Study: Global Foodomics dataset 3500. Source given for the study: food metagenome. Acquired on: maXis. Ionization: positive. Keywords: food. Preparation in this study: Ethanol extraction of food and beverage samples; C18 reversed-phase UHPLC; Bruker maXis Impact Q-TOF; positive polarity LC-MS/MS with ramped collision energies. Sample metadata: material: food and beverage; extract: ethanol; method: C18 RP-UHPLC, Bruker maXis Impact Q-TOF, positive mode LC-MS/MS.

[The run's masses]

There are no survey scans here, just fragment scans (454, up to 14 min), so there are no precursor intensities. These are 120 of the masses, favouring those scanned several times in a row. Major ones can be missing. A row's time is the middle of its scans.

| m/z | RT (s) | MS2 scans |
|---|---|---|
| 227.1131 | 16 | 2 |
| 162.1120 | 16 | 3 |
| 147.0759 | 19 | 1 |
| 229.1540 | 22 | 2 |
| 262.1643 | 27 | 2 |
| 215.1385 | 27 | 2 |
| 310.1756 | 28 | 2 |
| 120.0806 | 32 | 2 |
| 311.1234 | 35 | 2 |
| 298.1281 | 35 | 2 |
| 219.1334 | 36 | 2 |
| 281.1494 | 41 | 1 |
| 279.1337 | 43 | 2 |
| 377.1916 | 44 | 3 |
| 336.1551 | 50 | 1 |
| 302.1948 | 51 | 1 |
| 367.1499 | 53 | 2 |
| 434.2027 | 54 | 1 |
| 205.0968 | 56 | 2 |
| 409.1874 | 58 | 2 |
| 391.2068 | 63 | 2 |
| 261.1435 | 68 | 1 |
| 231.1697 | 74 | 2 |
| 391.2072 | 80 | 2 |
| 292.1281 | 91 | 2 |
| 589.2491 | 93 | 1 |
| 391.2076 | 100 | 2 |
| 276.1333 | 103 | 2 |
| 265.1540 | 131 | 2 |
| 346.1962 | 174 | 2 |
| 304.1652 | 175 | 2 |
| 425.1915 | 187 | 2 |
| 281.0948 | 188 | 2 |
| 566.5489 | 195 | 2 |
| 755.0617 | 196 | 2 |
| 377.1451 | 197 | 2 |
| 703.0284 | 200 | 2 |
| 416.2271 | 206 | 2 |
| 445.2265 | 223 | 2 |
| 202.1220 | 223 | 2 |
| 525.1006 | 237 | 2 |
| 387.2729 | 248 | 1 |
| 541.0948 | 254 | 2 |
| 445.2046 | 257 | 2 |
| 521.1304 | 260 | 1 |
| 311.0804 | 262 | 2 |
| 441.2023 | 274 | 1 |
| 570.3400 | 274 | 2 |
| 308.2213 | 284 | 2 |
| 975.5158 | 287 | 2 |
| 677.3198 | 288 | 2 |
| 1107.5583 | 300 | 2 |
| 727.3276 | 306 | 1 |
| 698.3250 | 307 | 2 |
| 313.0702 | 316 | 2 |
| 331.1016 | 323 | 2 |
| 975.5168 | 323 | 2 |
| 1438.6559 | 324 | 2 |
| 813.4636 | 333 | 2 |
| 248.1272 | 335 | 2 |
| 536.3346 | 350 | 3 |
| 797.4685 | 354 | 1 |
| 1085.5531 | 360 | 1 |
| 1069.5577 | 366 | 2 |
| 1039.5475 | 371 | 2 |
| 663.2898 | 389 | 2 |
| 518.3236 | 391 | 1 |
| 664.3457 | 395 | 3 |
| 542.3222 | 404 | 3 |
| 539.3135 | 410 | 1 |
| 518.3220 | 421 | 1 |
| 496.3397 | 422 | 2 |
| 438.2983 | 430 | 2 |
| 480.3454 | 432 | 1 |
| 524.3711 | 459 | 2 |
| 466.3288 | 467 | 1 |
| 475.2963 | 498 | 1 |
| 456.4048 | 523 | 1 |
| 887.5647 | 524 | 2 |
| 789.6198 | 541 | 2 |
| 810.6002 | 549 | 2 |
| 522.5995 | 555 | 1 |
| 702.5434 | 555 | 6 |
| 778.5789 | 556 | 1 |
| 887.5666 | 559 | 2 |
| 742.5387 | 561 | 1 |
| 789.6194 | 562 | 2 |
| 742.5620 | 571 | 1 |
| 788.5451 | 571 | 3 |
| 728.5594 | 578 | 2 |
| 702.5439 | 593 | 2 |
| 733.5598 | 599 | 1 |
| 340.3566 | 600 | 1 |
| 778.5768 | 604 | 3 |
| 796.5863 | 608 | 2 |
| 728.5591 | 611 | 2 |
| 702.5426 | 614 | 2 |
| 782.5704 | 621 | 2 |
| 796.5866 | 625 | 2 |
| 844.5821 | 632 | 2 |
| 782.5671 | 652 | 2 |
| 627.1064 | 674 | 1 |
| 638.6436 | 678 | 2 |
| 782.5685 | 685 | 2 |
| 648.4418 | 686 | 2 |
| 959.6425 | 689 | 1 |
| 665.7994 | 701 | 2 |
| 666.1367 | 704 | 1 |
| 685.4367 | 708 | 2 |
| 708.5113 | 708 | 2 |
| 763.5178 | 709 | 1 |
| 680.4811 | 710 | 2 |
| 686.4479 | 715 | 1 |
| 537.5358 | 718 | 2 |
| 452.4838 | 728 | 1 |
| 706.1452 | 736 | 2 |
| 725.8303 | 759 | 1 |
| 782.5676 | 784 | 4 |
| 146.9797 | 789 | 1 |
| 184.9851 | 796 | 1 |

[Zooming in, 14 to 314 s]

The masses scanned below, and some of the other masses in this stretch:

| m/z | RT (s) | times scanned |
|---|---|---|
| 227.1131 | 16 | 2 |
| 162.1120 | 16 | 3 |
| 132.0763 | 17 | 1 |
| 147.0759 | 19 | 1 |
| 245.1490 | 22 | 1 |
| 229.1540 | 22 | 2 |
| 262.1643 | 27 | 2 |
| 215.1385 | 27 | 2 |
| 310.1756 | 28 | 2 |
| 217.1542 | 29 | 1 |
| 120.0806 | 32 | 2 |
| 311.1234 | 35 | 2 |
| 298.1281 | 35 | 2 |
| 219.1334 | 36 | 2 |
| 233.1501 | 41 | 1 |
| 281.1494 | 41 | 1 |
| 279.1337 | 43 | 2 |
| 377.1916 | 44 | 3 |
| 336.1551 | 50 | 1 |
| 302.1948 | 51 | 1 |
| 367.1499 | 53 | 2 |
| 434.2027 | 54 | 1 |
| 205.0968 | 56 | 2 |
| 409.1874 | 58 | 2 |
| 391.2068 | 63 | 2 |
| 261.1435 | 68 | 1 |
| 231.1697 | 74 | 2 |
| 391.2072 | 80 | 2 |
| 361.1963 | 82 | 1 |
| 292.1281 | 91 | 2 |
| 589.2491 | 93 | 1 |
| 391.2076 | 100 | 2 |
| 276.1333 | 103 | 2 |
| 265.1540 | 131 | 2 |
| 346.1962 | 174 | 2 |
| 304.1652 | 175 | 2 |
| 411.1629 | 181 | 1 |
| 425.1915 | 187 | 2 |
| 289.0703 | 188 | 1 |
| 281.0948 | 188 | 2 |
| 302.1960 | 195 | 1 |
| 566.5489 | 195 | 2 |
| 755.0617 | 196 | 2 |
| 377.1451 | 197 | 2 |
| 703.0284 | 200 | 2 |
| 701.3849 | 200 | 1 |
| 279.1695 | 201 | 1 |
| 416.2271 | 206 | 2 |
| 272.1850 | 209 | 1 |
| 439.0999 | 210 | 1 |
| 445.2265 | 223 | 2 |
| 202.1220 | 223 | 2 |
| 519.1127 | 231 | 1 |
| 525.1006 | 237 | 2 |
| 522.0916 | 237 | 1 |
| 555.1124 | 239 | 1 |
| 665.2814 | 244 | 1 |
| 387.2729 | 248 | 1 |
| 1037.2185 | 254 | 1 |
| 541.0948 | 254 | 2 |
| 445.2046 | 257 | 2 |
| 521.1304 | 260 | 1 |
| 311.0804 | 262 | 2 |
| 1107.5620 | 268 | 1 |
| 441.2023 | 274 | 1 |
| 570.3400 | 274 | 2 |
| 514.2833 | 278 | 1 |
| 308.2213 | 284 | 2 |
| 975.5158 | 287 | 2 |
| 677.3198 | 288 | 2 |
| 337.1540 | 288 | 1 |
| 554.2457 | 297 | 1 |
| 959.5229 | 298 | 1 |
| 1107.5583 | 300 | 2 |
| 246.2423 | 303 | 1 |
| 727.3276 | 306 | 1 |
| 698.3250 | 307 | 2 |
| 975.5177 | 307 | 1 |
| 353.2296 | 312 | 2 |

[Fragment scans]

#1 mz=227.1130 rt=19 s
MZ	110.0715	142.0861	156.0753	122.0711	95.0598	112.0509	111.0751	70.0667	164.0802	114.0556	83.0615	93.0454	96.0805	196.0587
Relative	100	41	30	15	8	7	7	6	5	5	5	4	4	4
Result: [M+H]+ of C9H14N4O3, probably Carnosine, NCCC(=O)NC(Cc1cnc[nH]1)C(=O)O.
Peak formulas, by exact mass:
142.0861 C7H12NO2+ (loss of C2H3N3O)
122.0711 C6H8N3+
114.0556 C5H8NO2+
112.0509 C4H6N3O+
110.0715 C5H8N3+ histidine immonium
95.0598 C5H7N2+
93.0454 C5H5N2+
Chance of each structure for C9H14N4O3 [M+H]+:
Carnosine, NCCC(=O)NC(Cc1cnc[nH]1)C(=O)O: 81%
not listed: 19%

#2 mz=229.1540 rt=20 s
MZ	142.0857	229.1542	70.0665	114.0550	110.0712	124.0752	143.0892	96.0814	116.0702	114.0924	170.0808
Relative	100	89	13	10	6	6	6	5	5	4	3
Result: [M]+ of C11H21N2O3; best candidate, uncertain: Tmap, CC(C(=O)N1CCCC1C(=O)[O-])[N+](C)(C)C.
Peak formulas, by exact mass:
229.1542 C11H21N2O3+ precursor
142.0857 C7H12NO2+ (loss of C4H9NO)
124.0752 C7H10NO+
116.0702 C5H10NO2+
114.0550 C5H8NO2+
96.0814 C6H10N+
Chance of each structure:
Tmap, CC(C(=O)N1CCCC1C(=O)[O-])[N+](C)(C)C as [M]+: 69%
C[N+](C)(C)CCC(=O)N1CCCC1C(=O)O as [M]+ (in silico): 3%
not listed: 28%

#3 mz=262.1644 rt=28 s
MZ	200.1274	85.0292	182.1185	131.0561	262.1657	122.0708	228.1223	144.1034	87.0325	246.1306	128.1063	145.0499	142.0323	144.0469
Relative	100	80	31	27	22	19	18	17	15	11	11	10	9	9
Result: A weak lead: CAR 5:0;O, C12H23NO5, [M+H]+. A better scan would help confirm this.
Peak formulas, by exact mass:
262.1657 C12H24NO5+ precursor
228.1223 C11H18NO4+
200.1274 C10H18NO3+ (loss of C2H6O2)
145.0499 C6H9O4+
128.1063 C7H14NO+
85.0292 C4H5O2+

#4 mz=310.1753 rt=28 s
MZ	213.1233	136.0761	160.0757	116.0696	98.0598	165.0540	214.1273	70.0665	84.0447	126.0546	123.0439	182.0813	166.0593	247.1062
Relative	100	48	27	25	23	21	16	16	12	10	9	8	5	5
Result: Likely Pro-Pro-Pro, O=C(O)C1CCCN1C(=O)C1CCCN1C(=O)C1CCCN1 or a close isomer (C15H23N3O4, [M+H]+). Likely class: Polypeptides.
Peak formulas, by exact mass:
247.1062 C13H15N2O3+
213.1233 C10H17N2O3+ (loss of C5H7NO)
182.0813 C9H12NO3+
165.0540 C9H9O3+
160.0757 C10H10NO+
136.0761 C8H10NO+
126.0546 C6H8NO2+
123.0439 C7H7O2+
116.0696 C5H10NO2+
98.0598 C5H8NO+
84.0447 C4H6NO+

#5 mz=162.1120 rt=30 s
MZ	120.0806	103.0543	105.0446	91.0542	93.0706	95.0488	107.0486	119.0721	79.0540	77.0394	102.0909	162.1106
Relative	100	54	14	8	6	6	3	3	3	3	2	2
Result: Best ion formula, uncertain: C7H16NO3+. Another ion of the same compound would help confirm this. Some main peaks are unassigned, so the spectrum may be mixed.

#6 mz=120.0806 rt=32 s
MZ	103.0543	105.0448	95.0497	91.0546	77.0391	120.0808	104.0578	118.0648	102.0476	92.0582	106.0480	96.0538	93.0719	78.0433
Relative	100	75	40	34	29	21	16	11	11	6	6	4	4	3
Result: Composition C8H10N+; not identified further. A better scan would help confirm this.
Peak formulas, by exact mass:
120.0808 C8H10N+ precursor
103.0543 C8H7+ (loss of NH3)
91.0546 C7H7+ (loss of CH3N)
77.0391 C6H5+ (loss of C2H5N)

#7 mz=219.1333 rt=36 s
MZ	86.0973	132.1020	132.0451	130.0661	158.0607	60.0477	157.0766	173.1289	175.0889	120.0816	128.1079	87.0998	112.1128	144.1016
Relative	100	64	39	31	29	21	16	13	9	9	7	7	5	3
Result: Ion C9H19N2O4+, likely [M+H]+ of C9H18N2O4; structure open. Likely class: Carboxylic acids and derivatives. A better scan would help confirm this.
Peak formulas, by exact mass:
173.1289 C8H17N2O2+ (loss of CH2O2)
132.1020 C6H14NO2+ (loss of C3H5NO2)
120.0816 C8H10N+
112.1128 C7H14N+
86.0973 C5H12N+
Chance of each structure for C9H18N2O4 [M+H]+:
Serylleucine, CC(C)CC(NC(=O)C(N)CO)C(=O)O: 17%
Ser-Ile, CCC(C)C(NC(=O)C(N)CO)C(=O)O: 5%
Leu-Ser, CC(C)CC(N)C(=O)NC(CO)C(=O)O: 3%
not listed: 75%

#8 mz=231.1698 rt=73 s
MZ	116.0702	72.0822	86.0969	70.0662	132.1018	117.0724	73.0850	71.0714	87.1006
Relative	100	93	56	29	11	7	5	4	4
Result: Ion C11H23N2O3+, likely [M+H]+ of C11H22N2O3; structure open. Likely class: Carboxylic acids and derivatives. A better scan would help confirm this.
Peak formulas, by exact mass:
132.1018 C6H14NO2+ (loss of C5H9NO)
116.0702 C5H10NO2+
86.0969 C5H12N+
Chance of each structure for C11H22N2O3 [M+H]+:
Valylleucine, CC(C)CC(NC(=O)C(N)C(C)C)C(=O)O: 7%
ValylIsoleucine, CCC(C)C(NC(=O)C(N)C(C)C)C(=O)O: 4%
not listed: 89%

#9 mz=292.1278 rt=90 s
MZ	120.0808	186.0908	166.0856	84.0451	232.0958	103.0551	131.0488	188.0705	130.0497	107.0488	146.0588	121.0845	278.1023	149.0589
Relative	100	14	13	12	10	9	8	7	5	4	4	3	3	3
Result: Composition C14H18N3O4+; not identified further. Likely class: Carboxylic acids and derivatives. A better scan would help confirm this.
Peak formulas, by exact mass:
232.0958 C13H14NO3+ (loss of CH4N2O)
188.0705 C11H10NO2+
186.0908 C12H12NO+
166.0856 C9H12NO2+
131.0488 C9H7O+
130.0497 C5H8NO3+
120.0808 C8H10N+
103.0551 C8H7+
84.0451 C4H6NO+

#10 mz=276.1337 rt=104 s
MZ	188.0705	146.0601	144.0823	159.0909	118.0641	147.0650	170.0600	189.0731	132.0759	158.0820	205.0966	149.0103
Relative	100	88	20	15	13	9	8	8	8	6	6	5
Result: Likely Alanyl-tryptophan, CC(N)C(=O)NC(Cc1c[nH]c2ccccc12)C(=O)O or a close isomer (C14H17N3O3, [M+H]+). Likely class: Carboxylic acids and derivatives.
Peak formulas, by exact mass:
205.0966 C11H13N2O2+ (loss of C3H5NO)
188.0705 C11H10NO2+ (loss of C3H8N2O)
170.0600 C11H8NO+
159.0909 C10H11N2+
146.0601 C9H8NO+
132.0759 C4H10N3O2+
118.0641 C8H8N+

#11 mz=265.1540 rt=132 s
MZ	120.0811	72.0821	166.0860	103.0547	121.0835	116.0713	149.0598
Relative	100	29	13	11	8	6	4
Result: Ion C14H21N2O3+, likely [M+H]+ of C14H20N2O3; structure open. Likely class: Carboxylic acids and derivatives.
Peak formulas, by exact mass:
166.0860 C9H12NO2+ (loss of C5H9NO)
120.0811 C8H10N+
116.0713 C5H10NO2+
103.0547 C8H7+
Chance of each structure for C14H20N2O3 [M+H]+:
Valylphenylalanine, CC(C)C(N)C(=O)NC(Cc1ccccc1)C(=O)O: 10%
not listed: 90%

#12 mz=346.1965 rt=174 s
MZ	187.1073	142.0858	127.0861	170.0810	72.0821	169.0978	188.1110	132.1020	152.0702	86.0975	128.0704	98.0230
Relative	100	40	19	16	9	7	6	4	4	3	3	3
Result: [M+H]+ of C15H27N3O6; a weak lead is Asp-Val-Leu, CC(C)CC(NC(=O)C(NC(=O)C(N)CC(=O)O)C(C)C)C(=O)O or something close to it. Likely class: Polypeptides.
Peak formulas, by exact mass:
187.1073 C8H15N2O3+
170.0810 C8H12NO3+
169.0978 C8H13N2O2+
142.0858 C7H12NO2+
132.1020 C6H14NO2+
127.0861 C6H11N2O+
Chance of each structure for C15H27N3O6 [M+H]+:
Asp-Val-Leu, CC(C)CC(NC(=O)C(NC(=O)C(N)CC(=O)O)C(C)C)C(=O)O: 18%
Asp-Val-Ile, CCC(C)C(NC(=O)C(NC(=O)C(N)CC(=O)O)C(C)C)C(=O)O: 8%
not listed: 74%

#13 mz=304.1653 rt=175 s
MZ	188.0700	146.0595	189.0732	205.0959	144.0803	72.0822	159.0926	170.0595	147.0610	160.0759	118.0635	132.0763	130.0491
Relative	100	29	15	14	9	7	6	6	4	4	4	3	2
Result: [M+H]+ of C16H21N3O3; a weak lead is Val-trp, CC(C)C(N)C(=O)NC(Cc1c[nH]c2ccccc12)C(=O)O or something close to it. Likely class: Carboxylic acids and derivatives.
Peak formulas, by exact mass:
205.0959 C11H13N2O2+ (loss of C5H9NO)
188.0700 C11H10NO2+
170.0595 C11H8NO+
146.0595 C9H8NO+
144.0803 C10H10N+

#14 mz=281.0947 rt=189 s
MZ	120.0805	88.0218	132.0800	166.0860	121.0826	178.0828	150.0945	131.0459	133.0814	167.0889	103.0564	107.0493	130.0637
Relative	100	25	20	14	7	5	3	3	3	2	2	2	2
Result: Likely 3-phenyl-2-(1,3-thiazolidine-4-carbonylamino)propanoic acid, O=C(O)C(Cc1ccccc1)NC(=O)C1CSCN1 or a close isomer (C13H16N2O3S, [M+H]+). Likely class: Carboxylic acids and derivatives.
Peak formulas, by exact mass:
166.0860 C9H12NO2+
132.0800 C9H10N+
120.0805 C8H10N+
88.0218 C3H6NS+

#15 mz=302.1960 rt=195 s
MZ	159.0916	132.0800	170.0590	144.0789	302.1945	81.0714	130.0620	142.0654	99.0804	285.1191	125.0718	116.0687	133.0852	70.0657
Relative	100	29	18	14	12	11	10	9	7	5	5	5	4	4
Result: Best ion formula, uncertain: C15H28NO5+. The call may need more than this one scan. Some main peaks are unassigned, so the spectrum may be mixed.

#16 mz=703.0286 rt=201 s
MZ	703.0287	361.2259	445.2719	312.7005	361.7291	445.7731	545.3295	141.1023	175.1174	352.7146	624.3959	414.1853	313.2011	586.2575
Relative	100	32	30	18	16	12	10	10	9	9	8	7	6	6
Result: Small ions: 141.1023 C7H13N2O+.

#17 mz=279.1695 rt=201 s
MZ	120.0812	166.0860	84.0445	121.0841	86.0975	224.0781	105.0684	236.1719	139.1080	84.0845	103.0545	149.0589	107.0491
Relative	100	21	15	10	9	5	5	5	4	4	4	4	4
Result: [M+H]+ of C15H22N2O3; a weak lead is H-Phe-Leu-OH, CC(C)CC(NC(=O)C(N)Cc1ccccc1)C(=O)O or something close to it. Likely class: Carboxylic acids and derivatives.
Peak formulas, by exact mass:
166.0860 C9H12NO2+
149.0589 C9H9O2+
120.0812 C8H10N+
107.0491 C7H7O+
103.0545 C8H7+
84.0445 C4H6NO+

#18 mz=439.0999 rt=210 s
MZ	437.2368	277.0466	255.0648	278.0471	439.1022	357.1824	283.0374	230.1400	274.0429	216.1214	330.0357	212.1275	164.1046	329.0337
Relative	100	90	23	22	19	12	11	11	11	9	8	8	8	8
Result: Composition C21H20NaO9+; not identified further.

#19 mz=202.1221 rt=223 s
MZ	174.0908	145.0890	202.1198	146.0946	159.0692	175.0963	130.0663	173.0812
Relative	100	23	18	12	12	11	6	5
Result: Best ion formula, uncertain: C13H16NO+. The call may need more than this one scan.
Peak formulas, by exact mass:
174.0908 C11H12NO+ (loss of C2H4)
145.0890 C10H11N+•
Chance of each structure for C13H15NO [M+H]+:
6-ethoxy-2,4-dimethylquinoline, CCOc1ccc2nc(C)cc(C)c2c1: 47%
not listed: 53%

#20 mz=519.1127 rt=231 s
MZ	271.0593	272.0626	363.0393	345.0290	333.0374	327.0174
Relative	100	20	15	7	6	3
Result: Ion C24H23O13+, likely [M+H]+ of C24H22O13; structure open. A better scan would help confirm this.
Peak formulas, by exact mass:
271.0593 C15H11O5+

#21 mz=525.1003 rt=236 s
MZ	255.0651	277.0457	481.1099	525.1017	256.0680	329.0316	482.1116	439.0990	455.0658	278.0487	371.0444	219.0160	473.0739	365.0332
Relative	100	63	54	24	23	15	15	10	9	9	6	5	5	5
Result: Likely Malonyldaidzin, O=C(O)CC(=O)OCC1OC(Oc2ccc3c(=O)c(-c4ccc(O)cc4)coc3c2)C(O)C(O)C1O or a close isomer (C24H22O12, [M+Na]+).
Peak formulas, by exact mass:
525.1017 C24H22NaO12+ precursor
481.1099 C23H22NaO10+ (loss of CO2)
439.0990 C21H20NaO9+ (loss of C3H2O3)
277.0457 C15H10NaO4+
255.0651 C15H11O4+
Chance of each structure for C24H22O12 [M+Na]+:
Malonyldaidzin, O=C(O)CC(=O)OCC1OC(Oc2ccc3c(=O)c(-c4ccc(O)cc4)coc3c2)C(O)C(O)C1O: 42%
O=C(O)CC(=O)OCC1OC(Oc2cc(O)c3c(=O)c(-c4ccccc4)coc3c2)C(O)C(O)C1O: 7%
not listed: 51%

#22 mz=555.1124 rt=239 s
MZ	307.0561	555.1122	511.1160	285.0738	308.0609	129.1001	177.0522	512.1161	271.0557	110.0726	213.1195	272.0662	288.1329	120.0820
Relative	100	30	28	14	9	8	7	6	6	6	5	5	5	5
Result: Likely Biochanin A 7-(6-malonylglucoside), COc1ccc(-c2coc3cc(OC4OC(COC(=O)CC(=O)O)C(O)C(O)C4O)cc(O)c3c2=O)cc1 or a close isomer (C25H24O13, [M+Na]+).
Peak formulas, by exact mass:
555.1122 C25H24NaO13+ precursor
307.0561 C16H12NaO5+
271.0557 C13H12NaO5+
177.0522 C8H10NaO3+
Chance of each structure for C25H24O13 [M+Na]+:
Biochanin A 7-(6-malonylglucoside), COc1ccc(-c2coc3cc(OC4OC(COC(=O)CC(=O)O)C(O)C(O)C4O)cc(O)c3c2=O)cc1: 6%
COc1ccc(-c2cc(=O)c3c(O)cc(OC4OC(COC(=O)CC(=O)O)C(O)C(O)C4O)cc3o2)cc1: 6%
not listed: 88%

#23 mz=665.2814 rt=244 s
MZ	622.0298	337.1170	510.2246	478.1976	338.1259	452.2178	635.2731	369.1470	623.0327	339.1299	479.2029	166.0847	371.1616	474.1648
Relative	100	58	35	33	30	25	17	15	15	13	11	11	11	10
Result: Ion C34H41N4O10+, likely [M+H]+ of C34H40N4O10; structure open. Likely class: Tetrapyrroles and derivatives. A better scan would help confirm this.
Peak formulas, by exact mass:
635.2731 C33H39N4O9+ (loss of CH2O)
474.1648 C26H24N3O6+
452.2178 C25H30N3O5+
369.1470 C25H21O3+
338.1259 C19H18N2O4+•
337.1170 C19H17N2O4+
166.0847 C7H10N4O+•
Chance of each structure for C34H40N4O10 [M+H]+:
CC1=C(C(O)CO)C(=O)NC1Cc1[nH]c(C2c3[nH]c(Cc4[nH]c(C=O)c(C)c4CCO)c(C)c3C(=O)C2C(=O)O)c(CCC(=O)O)c1C (in silico): 12%
not listed: 88%

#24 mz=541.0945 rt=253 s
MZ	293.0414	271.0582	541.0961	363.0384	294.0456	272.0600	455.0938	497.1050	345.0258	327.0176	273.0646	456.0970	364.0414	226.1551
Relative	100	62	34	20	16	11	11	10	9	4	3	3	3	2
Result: Likely Malonylgenistin, O=C(O)CC(=O)OCC1OC(Oc2cc(O)c3c(=O)c(-c4ccc(O)cc4)coc3c2)C(O)C(O)C1O or a close isomer (C24H22O13, [M+Na]+).
Peak formulas, by exact mass:
541.0961 C24H22NaO13+ precursor
497.1050 C23H22NaO11+ (loss of CO2)
455.0938 C21H20NaO10+ (loss of C3H2O3)
293.0414 C15H10NaO5+
Chance of each structure for C24H22O13 [M+Na]+:
Malonylgenistin, O=C(O)CC(=O)OCC1OC(Oc2cc(O)c3c(=O)c(-c4ccc(O)cc4)coc3c2)C(O)C(O)C1O: 23%
O=C(O)CC(=O)OCC1OC(Oc2cc(O)c3c(=O)cc(-c4ccc(O)cc4)oc3c2)C(O)C(O)C1O: 16%
not listed: 61%

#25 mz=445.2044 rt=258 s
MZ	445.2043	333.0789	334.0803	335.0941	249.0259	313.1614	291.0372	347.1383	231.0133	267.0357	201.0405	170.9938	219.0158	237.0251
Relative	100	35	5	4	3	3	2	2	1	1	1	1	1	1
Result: [M+Na]+ of C19H34O10; a weak lead is 1-Octen-3-yl primeveroside, C=CC(CCCCC)OC1OC(COC2OCC(O)C(O)C2O)C(O)C(O)C1O or something close to it. Likely class: Fatty Acyls.
Peak formulas, by exact mass:
445.2043 C19H34NaO10+ precursor
335.0941 C11H20NaO10+
333.0789 C11H18NaO10+
313.1614 C14H26NaO6+
231.0133 C8H7O8+
Chance of each structure for C19H34O10 [M+Na]+:
1-Octen-3-yl primeveroside, C=CC(CCCCC)OC1OC(COC2OCC(O)C(O)C2O)C(O)C(O)C1O: 33%
not listed: 67%

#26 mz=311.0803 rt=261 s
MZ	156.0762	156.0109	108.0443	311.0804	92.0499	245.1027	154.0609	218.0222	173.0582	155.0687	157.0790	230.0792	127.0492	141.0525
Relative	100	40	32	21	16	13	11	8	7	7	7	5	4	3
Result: [M+H]+ of C12H14N4O4S, probably Sulfadimethoxine, COc1cc(NS(=O)(=O)c2ccc(N)cc2)nc(OC)n1. Likely class: Benzene and substituted derivatives.
Peak formulas, by exact mass:
311.0804 C12H15N4O4S+ precursor
245.1027 C12H13N4O2+ (loss of H2O2S)
218.0222 C6H8N3O4S+ (loss of C6H7N)
156.0762 C6H10N3O2+
156.0109 C6H6NO2S+
154.0609 C6H8N3O2+
108.0443 C6H6NO+
92.0499 C6H6N+
Chance of each structure for C12H14N4O4S [M+H]+:
Sulfadimethoxine, COc1cc(NS(=O)(=O)c2ccc(N)cc2)nc(OC)n1: 79%
sulphamoprine, COc1cc(OC)nc(NS(=O)(=O)c2ccc(N)cc2)n1: 9%
Sulfadoxine, COc1ncnc(NS(=O)(=O)c2ccc(N)cc2)c1OC: 5%
not listed: 7%

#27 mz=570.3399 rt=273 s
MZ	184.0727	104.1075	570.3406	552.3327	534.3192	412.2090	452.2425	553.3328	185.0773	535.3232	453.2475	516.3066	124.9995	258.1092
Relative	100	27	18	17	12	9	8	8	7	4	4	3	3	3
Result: A weak lead: LPC 18:1;O3, C26H52NO10P, [M+H]+.
Peak formulas, by exact mass:
570.3406 C26H53NO10P+ precursor
534.3192 C26H49NO8P+ (loss of 2 H2O)
452.2425 C20H39NO8P+
412.2090 C17H35NO8P+
184.0727 C5H15NO4P+
104.1075 C5H14NO+

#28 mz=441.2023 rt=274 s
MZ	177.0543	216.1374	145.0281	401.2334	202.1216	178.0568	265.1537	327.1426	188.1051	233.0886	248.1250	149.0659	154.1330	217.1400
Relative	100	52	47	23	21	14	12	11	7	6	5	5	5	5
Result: [M+H]+ of C24H28N2O6; best candidate, uncertain: Diferuloyl putrescine, COc1cc(C=CC(=O)NCCCCNC(=O)C=Cc2ccc(O)c(OC)c2)ccc1O. Likely class: Cinnamic acids and derivatives.
Peak formulas, by exact mass:
265.1537 C14H21N2O3+
216.1374 C14H18NO+
202.1216 C13H16NO+
177.0543 C10H9O3+
145.0281 C9H5O2+
Chance of each structure for C24H28N2O6 [M+H]+:
Diferuloyl putrescine, COc1cc(C=CC(=O)NCCCCNC(=O)C=Cc2ccc(O)c(OC)c2)ccc1O: 53%
COc1cc(C=CC(=O)N(CCCCN)C(=O)C=Cc2ccc(O)c(OC)c2)ccc1O: 16%
COc1cc(C=CC(=O)C(N)CCC(N)C(=O)C=Cc2ccc(O)c(OC)c2)ccc1O: 4%
COc1cc(C=CC(=O)NCCC(O)CCNC(=O)C=Cc2ccc(O)cc2)ccc1O: 4%
not listed: 23%

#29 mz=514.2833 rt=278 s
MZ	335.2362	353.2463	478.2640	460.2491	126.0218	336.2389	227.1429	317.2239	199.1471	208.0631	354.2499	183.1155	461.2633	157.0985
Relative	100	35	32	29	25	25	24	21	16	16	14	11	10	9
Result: [M+H]+ of C26H43NO7S; best candidate, uncertain: 7-oxo-taurodeoxycholate, CC(CCC(=O)NCCS(=O)(=O)O)C1CCC2C3C(=O)CC4CC(O)CCC4(C)C3CC(O)C12C. Likely class: Steroids and steroid derivatives.
Peak formulas, by exact mass:
478.2640 C26H40NO5S+ (loss of 2 H2O)
460.2491 C26H38NO4S+ (loss of 3 H2O)
353.2463 C24H33O2+
335.2362 C24H31O+
317.2239 C24H29+
227.1429 C16H19O+
208.0631 C7H14NO4S+
199.1471 C15H19+
183.1155 C14H15+
126.0218 C2H8NO3S+
Chance of each structure for C26H43NO7S [M+H]+:
7-oxo-taurodeoxycholate, CC(CCC(=O)NCCS(=O)(=O)O)C1CCC2C3C(=O)CC4CC(O)CCC4(C)C3CC(O)C12C: 69%
not listed: 31%

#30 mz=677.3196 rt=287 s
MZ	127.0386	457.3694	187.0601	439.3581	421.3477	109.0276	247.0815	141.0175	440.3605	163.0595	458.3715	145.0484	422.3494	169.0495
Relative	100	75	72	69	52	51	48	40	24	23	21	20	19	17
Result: Unknown.

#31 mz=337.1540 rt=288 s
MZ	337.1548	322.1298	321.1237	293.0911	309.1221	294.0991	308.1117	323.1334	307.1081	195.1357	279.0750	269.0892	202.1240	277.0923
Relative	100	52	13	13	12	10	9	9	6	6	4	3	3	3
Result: Ion C20H21N2O3+, likely [M+H]+ of C20H20N2O3; structure open.
Peak formulas, by exact mass:
337.1548 C20H21N2O3+ precursor
322.1298 C19H18N2O3+•
321.1237 C19H17N2O3+ (loss of CH4)
309.1221 C18H17N2O3+ (loss of C2H4)
307.1081 C18H15N2O3+ (loss of C2H6)
294.0991 C17H14N2O3+•
293.0911 C17H13N2O3+ (loss of C3H8)
279.0750 C16H11N2O3+ (loss of C4H10)

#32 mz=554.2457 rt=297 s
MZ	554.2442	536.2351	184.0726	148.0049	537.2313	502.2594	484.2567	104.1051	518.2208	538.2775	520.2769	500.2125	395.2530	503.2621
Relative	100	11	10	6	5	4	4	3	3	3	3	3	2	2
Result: Neutral losses: H2O to 536.2351, 3 H2O to 500.2125.

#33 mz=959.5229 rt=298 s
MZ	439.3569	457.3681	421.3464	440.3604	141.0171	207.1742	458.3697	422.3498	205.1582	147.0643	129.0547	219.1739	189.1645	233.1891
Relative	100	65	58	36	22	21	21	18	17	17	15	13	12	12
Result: [M+H]+ of C48H78O19; a weak lead is CC1OC(OC2C(OC3C(OC4CCC5(C)C(CCC6(C)C5CC=C5C7CC(C)(CO)CC(O)C7(C)CCC56C)C4(C)CO)OC(C(=O)O)C(O)C3O)OC(CO)C(O)C2O)C(O)C(O)C1O or something close to it.
Peak formulas, by exact mass:
457.3681 C30H49O3+
439.3569 C30H47O2+
421.3464 C30H45O+
233.1891 C16H25O+
219.1739 C15H23O+
207.1742 C14H23O+
205.1582 C14H21O+
189.1645 C14H21+
147.0643 C6H11O4+
141.0171 C6H5O4+
129.0547 C6H9O3+
Chance of each structure for C48H78O19 [M+H]+:
CC1OC(OC2C(OC3C(OC4CCC5(C)C(CCC6(C)C5CC=C5C7CC(C)(CO)CC(O)C7(C)CCC56C)C4(C)CO)OC(C(=O)O)C(O)C3O)OC(CO)C(O)C2O)C(O)C(O)C1O: 26%
soyasaponin A3, CC1OC(OC2C(OC3C(OC4CCC5(C)C(CCC6(C)C5CC=C5C7CC(C)(C)C(O)C(O)C7(C)CCC56C)C4(C)CO)OC(C(=O)O)C(O)C3O)OC(CO)C(O)C2O)C(O)C(O)C1O: 11%
CC1OC(OC2C(OC3C(OC4CCC5(C)C(CCC6(C)C5CC=C5C7CC(C)(CO)C(C)C(O)C7(C)CCC56C)C4CO)OC(C(=O)O)C(O)C3O)OC(CO)C(O)C2O)C(O)C(O)C1O: 5%
not listed: 58%

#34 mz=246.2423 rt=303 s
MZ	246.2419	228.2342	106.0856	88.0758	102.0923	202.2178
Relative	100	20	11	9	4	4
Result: Composition C14H32NO2+; not identified further. A better scan would help confirm this.

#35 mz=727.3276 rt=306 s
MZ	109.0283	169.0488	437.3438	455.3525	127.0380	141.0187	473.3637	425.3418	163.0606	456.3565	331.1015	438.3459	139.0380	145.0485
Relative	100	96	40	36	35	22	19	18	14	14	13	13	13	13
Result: Small ions: 141.0187 C6H5O4+.

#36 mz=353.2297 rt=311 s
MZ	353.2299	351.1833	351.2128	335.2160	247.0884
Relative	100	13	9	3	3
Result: Best ion formula, uncertain: C18H34NaO5+. A better scan would help confirm this.

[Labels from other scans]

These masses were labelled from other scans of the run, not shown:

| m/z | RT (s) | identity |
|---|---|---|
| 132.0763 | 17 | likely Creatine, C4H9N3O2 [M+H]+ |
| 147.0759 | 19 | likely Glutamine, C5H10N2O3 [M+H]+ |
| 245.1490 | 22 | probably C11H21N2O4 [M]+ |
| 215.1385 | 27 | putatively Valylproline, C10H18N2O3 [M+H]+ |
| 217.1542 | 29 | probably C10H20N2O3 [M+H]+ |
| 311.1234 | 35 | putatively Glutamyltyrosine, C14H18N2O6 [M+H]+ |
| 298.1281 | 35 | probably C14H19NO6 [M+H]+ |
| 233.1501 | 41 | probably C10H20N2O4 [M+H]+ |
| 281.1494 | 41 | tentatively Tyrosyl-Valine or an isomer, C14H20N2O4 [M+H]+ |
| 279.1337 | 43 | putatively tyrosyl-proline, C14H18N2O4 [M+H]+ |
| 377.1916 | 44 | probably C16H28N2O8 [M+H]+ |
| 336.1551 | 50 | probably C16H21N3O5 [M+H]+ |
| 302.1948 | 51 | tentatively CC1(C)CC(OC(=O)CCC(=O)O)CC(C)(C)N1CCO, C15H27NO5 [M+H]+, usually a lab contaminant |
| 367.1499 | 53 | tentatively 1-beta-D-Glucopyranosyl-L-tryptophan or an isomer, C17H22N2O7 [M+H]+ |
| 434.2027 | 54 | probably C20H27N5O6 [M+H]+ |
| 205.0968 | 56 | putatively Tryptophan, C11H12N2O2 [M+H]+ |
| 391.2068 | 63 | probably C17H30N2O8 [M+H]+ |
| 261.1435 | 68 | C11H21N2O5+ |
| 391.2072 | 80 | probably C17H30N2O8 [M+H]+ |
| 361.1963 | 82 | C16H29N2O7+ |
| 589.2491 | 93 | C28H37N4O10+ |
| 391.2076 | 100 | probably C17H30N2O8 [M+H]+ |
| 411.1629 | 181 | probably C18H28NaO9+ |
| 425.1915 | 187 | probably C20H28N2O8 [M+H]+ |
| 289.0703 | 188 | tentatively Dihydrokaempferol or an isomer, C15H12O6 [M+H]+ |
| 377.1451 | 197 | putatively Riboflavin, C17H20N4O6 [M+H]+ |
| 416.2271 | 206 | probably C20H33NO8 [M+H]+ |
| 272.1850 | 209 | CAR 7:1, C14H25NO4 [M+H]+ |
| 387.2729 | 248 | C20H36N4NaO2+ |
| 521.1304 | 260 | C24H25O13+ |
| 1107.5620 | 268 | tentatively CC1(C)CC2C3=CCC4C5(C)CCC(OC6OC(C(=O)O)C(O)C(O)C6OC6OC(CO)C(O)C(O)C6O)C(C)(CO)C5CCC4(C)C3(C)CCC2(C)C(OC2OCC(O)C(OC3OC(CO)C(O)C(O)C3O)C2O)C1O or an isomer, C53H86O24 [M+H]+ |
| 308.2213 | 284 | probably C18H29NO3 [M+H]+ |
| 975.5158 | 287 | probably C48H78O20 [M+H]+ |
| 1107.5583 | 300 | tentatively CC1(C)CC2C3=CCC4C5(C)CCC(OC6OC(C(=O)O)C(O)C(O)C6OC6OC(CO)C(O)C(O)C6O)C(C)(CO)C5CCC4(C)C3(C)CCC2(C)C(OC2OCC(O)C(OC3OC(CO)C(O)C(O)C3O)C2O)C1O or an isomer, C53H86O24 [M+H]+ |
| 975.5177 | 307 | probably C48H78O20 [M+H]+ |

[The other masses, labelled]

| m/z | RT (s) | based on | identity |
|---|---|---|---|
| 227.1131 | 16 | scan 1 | likely Carnosine, C9H14N4O3 [M+H]+ |
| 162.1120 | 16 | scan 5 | tentatively C7H16NO3+ (the spectrum may be mixed) |
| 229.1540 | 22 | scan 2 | tentatively Tmap, C11H21N2O3 [M]+ |
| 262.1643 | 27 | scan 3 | tentatively CAR 5:0;O, C12H23NO5 [M+H]+ |
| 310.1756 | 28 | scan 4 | likely Pro-Pro-Pro or an isomer, C15H23N3O4 [M+H]+ |
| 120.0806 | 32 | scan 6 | probably C8H10N+ |
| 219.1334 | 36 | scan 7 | probably C9H18N2O4 [M+H]+ |
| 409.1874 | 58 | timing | probably [2M+H]+ of the molecule that gives 205.0968 (putatively Tryptophan) |
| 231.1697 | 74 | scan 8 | probably C11H22N2O3 [M+H]+ |
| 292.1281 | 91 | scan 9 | probably C14H18N3O4+ |
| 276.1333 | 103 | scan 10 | likely Alanyl-tryptophan or an isomer, C14H17N3O3 [M+H]+ |
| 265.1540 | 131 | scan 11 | probably C14H20N2O3 [M+H]+ |
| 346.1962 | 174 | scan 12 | tentatively Asp-Val-Leu or an isomer, C15H27N3O6 [M+H]+ |
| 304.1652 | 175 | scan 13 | tentatively Val-trp or an isomer, C16H21N3O3 [M+H]+ |
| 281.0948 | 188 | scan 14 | likely 3-phenyl-2-(1,3-thiazolidine-4-carbonylamino)propanoic acid or an isomer, C13H16N2O3S [M+H]+ |
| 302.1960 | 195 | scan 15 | tentatively C15H28NO5+ (the spectrum may be mixed) |
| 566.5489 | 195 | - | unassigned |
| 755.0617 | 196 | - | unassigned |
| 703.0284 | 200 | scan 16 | unassigned |
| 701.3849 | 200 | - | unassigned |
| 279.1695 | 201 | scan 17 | tentatively H-Phe-Leu-OH or an isomer, C15H22N2O3 [M+H]+ |
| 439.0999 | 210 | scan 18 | probably C21H20NaO9+ |
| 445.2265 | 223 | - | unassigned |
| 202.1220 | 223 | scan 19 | tentatively C13H16NO+ |
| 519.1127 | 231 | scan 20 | probably C24H22O13 [M+H]+ |
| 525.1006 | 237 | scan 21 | likely Malonyldaidzin or an isomer, C24H22O12 [M+Na]+ |
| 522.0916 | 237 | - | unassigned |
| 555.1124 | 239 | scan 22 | likely Biochanin A 7-(6-malonylglucoside) or an isomer, C25H24O13 [M+Na]+ |
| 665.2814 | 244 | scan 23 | probably C34H40N4O10 [M+H]+ |
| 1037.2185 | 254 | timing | probably [2M+H]+ of the molecule that gives 541.0948 (likely Malonylgenistin or an isomer) |
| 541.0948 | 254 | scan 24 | likely Malonylgenistin or an isomer, C24H22O13 [M+Na]+ |
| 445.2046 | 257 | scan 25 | tentatively 1-Octen-3-yl primeveroside or an isomer, C19H34O10 [M+Na]+ |
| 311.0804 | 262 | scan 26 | likely Sulfadimethoxine, C12H14N4O4S [M+H]+, often an added standard |
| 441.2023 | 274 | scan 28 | tentatively Diferuloyl putrescine, C24H28N2O6 [M+H]+ |
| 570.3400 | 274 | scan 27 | tentatively LPC 18:1;O3, C26H52NO10P [M+H]+ |
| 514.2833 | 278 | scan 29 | tentatively 7-oxo-taurodeoxycholate, C26H43NO7S [M+H]+ |
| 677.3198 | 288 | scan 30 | unassigned |
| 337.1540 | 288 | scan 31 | probably C20H20N2O3 [M+H]+ |
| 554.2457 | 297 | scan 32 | unassigned |
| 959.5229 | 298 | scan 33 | tentatively CC1OC(OC2C(OC3C(OC4CCC5(C)C(CCC6(C)C5CC=C5C7CC(C)(CO)CC(O)C7(C)CCC56C)C4(C)CO)OC(C(=O)O)C(O)C3O)OC(CO)C(O)C2O)C(O)C(O)C1O or an isomer, C48H78O19 [M+H]+ |
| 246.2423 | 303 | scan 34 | probably C14H32NO2+ |
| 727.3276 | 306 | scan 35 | unassigned |
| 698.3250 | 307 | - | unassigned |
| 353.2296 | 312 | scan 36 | tentatively C18H34NaO5+ |

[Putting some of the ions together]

- At 56 s, 2 masses probably come from one molecule, putatively Tryptophan (C11H12N2O2): 205.0968 [M+H]+ and 409.1874 [2M+H]+.
- At 254 s, 2 masses probably come from one molecule, likely Malonylgenistin or an isomer (C24H22O13): 541.0948 [M+Na]+ and 1037.2185 [2M+H]+.